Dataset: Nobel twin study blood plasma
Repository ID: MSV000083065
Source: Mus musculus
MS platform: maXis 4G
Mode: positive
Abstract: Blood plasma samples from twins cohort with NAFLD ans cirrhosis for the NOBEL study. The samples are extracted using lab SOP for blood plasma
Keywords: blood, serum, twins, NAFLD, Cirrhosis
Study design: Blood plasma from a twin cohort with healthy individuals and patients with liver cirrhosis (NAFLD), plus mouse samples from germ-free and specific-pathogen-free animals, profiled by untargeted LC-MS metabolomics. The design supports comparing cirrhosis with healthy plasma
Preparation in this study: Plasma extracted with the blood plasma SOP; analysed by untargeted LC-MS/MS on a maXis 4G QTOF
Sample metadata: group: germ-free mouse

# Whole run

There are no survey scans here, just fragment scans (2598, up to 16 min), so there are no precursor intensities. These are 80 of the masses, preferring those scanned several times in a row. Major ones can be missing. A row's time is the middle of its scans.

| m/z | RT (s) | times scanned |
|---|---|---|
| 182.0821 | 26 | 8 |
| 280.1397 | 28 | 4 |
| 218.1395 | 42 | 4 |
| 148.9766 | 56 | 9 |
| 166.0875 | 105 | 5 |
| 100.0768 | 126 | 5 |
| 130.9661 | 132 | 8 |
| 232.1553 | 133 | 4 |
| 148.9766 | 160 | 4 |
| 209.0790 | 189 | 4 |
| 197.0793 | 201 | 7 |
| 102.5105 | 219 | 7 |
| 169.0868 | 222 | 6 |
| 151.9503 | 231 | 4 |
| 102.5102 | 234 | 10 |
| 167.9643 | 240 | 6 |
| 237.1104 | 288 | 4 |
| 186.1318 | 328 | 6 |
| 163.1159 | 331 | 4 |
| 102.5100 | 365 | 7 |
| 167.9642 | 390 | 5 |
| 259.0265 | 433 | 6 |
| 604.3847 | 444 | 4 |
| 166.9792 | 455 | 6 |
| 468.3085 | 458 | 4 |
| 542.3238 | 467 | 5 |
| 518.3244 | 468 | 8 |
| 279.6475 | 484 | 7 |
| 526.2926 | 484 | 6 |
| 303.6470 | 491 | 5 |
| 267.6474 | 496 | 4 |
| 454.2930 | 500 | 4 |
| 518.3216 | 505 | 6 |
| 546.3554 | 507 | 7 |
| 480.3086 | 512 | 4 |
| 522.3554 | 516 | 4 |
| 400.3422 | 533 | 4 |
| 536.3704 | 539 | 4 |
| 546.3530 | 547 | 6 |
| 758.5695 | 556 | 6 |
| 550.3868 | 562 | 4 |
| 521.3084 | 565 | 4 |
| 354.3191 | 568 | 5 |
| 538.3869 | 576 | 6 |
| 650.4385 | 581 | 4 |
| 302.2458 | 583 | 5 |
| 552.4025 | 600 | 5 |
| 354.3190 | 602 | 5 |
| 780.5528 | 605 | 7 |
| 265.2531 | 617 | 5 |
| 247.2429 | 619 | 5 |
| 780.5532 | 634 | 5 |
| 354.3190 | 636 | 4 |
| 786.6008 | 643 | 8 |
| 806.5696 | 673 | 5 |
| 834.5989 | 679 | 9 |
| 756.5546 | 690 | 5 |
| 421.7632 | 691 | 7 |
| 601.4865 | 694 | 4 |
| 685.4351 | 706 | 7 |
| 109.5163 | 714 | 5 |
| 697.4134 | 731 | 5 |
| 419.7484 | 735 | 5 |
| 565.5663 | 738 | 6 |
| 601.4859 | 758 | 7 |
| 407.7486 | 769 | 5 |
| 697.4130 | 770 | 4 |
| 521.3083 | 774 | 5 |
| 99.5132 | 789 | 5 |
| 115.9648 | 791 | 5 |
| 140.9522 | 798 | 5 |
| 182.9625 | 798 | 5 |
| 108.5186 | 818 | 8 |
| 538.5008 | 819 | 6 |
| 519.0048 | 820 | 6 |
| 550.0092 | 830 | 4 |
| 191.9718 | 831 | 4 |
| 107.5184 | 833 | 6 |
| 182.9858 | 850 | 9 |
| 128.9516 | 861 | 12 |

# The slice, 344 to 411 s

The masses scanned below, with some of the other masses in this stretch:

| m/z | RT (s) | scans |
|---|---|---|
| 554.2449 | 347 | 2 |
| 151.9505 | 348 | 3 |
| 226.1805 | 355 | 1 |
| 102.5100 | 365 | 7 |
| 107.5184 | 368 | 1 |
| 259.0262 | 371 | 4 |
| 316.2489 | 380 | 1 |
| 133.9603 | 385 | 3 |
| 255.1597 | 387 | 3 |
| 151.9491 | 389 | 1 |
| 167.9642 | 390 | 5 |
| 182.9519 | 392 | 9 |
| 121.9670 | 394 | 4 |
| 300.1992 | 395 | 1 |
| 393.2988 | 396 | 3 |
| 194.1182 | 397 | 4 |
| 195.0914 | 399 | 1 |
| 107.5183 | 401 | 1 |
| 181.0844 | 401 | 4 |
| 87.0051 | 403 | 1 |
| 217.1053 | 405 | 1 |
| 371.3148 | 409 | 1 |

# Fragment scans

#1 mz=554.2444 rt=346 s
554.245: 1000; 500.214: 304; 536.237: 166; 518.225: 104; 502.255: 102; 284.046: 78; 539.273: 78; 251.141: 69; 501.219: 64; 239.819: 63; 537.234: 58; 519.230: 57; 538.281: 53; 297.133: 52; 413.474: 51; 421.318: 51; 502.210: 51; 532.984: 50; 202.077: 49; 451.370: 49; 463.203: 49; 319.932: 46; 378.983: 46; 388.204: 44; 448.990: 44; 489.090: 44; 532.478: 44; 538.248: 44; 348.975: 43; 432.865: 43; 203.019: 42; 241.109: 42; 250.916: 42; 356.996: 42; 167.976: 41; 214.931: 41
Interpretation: Ion C30H34F2N3O5+; neutral C30H33F2N3O5, RDBE 15; structure open.
Annotated peaks: m/z 241.109 C12H17O5+; m/z 463.203 C27H28FN2O4+ (C3H6FNO lost); m/z 502.210 C30H28F2N2O3+•; m/z 519.230 C30H32FN2O5+ (H2FN lost); m/z 536.237 C30H32F2N3O4+ (H2O lost); m/z 554.245 precursor

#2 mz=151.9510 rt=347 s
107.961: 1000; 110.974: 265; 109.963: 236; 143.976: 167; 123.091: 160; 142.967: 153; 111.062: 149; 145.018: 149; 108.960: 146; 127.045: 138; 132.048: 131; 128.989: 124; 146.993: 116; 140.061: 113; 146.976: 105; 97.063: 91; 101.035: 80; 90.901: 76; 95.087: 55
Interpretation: Neutral losses: CO2 to 107.961. Formula: undetermined. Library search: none.

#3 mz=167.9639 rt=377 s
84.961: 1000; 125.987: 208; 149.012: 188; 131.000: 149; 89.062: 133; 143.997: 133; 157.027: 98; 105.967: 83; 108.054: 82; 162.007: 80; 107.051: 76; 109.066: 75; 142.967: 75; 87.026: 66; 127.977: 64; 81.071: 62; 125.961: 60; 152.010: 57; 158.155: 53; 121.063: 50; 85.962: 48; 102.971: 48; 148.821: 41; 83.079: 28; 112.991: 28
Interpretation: Reads as calcium adduct ion (CaC4H3N3Cl+).

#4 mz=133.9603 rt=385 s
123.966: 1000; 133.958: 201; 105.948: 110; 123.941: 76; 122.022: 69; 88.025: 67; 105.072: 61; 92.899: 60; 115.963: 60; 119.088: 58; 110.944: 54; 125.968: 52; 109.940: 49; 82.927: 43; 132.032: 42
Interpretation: Reads as inorganic or metal-containing ion.

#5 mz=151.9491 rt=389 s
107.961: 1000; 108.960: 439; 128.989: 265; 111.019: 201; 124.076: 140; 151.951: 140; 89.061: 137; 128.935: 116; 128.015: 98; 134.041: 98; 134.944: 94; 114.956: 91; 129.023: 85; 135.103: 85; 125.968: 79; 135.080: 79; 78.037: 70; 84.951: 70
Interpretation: Formula: undetermined. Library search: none.

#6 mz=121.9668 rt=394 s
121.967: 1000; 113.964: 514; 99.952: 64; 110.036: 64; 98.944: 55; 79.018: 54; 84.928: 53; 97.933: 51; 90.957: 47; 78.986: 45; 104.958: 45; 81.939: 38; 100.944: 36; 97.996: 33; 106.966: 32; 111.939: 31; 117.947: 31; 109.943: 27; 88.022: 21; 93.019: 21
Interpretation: Reads as inorganic or metal-containing ion.

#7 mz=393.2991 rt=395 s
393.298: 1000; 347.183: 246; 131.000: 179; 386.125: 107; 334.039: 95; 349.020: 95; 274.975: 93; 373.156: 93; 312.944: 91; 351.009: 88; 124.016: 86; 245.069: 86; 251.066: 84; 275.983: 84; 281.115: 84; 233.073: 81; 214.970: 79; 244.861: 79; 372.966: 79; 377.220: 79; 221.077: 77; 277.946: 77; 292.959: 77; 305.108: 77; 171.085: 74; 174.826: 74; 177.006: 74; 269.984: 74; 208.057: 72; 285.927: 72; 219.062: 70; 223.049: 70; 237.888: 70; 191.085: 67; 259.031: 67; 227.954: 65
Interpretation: Ion formula probably C22H42NaO4+. This ion alone may not settle the call.

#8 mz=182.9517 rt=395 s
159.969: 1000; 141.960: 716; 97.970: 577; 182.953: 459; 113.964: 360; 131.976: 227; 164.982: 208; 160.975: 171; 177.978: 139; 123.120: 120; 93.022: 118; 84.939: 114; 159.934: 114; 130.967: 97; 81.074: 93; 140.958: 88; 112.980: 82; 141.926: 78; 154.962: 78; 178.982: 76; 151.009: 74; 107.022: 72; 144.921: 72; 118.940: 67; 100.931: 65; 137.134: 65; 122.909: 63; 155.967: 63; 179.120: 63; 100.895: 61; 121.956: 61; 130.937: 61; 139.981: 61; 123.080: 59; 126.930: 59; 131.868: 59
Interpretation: Reads as inorganic or metal-containing ion.

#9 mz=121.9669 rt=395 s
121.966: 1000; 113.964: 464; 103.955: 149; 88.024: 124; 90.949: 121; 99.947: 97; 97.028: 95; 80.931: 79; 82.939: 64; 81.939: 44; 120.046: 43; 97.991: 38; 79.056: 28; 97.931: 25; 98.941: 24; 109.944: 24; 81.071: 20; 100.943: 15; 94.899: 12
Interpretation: Reads as inorganic or metal-containing ion.

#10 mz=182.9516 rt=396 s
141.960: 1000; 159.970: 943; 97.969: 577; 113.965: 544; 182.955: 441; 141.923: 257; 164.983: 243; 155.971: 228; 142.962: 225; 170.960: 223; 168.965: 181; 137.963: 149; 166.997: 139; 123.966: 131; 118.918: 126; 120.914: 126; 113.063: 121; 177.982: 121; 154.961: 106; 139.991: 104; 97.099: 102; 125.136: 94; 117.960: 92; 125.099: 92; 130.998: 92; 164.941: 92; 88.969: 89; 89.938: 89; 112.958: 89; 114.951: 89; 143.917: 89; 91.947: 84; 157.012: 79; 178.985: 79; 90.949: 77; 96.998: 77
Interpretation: Reads as inorganic or metal-containing ion.

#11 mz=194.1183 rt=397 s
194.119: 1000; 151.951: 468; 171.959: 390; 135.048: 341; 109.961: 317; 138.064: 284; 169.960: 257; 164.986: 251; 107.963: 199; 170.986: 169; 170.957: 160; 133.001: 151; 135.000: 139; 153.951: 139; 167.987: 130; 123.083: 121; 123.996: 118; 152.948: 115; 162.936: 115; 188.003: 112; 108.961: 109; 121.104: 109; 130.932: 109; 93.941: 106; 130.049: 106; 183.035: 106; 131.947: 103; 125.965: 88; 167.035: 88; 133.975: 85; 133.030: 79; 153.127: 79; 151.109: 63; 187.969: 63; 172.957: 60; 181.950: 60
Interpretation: Ion formula probably C11H16NO2+. This scan alone may not settle the call. Much of the strong signal is not assigned to this ion.

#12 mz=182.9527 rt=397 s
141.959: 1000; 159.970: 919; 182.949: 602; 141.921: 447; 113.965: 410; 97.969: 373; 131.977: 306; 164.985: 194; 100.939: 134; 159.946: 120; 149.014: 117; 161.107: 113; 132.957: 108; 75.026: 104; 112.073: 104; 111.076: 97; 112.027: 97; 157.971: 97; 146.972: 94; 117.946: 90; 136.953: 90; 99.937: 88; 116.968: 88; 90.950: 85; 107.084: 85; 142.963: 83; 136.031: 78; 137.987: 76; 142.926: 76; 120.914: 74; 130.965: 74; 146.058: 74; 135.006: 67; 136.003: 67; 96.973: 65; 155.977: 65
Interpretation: Reads as inorganic or metal-containing ion.

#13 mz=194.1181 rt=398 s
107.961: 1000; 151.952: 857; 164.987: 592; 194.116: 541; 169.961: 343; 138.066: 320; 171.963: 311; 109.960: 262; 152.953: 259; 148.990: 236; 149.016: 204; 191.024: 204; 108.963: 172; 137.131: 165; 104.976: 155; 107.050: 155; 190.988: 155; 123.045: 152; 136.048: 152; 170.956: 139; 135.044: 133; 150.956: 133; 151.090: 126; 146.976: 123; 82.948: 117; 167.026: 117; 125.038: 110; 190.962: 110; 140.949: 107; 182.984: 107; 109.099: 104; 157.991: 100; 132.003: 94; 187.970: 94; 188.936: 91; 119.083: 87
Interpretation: Formula: undetermined. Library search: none.

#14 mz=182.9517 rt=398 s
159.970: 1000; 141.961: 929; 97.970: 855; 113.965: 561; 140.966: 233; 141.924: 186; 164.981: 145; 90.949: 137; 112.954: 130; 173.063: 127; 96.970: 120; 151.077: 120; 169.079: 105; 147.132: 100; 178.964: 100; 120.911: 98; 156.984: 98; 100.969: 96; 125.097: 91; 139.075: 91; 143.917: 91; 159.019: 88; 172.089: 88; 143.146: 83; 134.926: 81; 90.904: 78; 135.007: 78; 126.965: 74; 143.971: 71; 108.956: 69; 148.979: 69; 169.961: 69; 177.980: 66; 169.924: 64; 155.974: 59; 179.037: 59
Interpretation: Reads as inorganic or metal-containing ion.

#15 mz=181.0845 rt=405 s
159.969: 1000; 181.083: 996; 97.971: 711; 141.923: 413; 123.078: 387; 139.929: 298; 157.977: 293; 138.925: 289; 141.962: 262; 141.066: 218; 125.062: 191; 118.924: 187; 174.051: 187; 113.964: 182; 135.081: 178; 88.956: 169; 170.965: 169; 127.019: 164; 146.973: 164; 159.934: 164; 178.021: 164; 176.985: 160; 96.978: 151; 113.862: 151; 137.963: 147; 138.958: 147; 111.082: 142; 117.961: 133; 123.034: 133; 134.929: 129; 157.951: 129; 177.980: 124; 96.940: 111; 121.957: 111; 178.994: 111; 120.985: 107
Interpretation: Neutral losses: CH2O2 to 135.081. Formula: undetermined. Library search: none.

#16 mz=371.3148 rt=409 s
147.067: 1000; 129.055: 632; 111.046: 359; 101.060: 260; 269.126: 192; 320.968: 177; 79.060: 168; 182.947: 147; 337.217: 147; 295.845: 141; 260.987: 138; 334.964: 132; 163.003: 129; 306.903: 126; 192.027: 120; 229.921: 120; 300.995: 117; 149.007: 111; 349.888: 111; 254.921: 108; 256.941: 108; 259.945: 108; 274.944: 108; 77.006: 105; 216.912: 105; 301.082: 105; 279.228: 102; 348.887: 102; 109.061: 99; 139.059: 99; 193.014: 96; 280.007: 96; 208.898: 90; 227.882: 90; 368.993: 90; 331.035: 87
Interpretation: Ion formula C22H43O4+; adduct and structure open. Much of the strong signal is not assigned to this ion.

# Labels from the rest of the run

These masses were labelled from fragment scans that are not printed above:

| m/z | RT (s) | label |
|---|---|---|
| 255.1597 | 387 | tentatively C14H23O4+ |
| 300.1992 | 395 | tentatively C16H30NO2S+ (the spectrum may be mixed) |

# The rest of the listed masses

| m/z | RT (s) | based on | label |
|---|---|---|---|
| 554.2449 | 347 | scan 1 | C30H34F2N3O5+ |
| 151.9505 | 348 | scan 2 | unknown |
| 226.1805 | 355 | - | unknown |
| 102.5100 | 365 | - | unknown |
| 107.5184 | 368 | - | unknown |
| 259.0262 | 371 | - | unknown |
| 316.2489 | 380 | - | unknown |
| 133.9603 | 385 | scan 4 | probably an inorganic or metal-containing ion |
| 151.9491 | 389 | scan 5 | unknown |
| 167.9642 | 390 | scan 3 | probably a calcium adduct ion |
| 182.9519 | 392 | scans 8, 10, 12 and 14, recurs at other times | probably an inorganic or metal-containing ion (perhaps background, or a peak's tail) |
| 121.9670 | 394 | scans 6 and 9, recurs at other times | probably an inorganic or metal-containing ion (perhaps background, or a peak's tail) |
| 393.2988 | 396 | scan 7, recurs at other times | tentatively C22H42NaO4+ (perhaps background, or a peak's tail) |
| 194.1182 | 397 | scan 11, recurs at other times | tentatively C11H16NO2+ (the spectrum may be mixed) (perhaps background, or a peak's tail) |
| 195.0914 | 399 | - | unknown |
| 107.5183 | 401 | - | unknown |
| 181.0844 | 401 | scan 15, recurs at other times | unknown (perhaps background, or a peak's tail) |
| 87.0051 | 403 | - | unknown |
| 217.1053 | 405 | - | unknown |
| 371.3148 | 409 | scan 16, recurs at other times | probably C22H43O4+ (the spectrum may be mixed) (perhaps background, or a peak's tail) |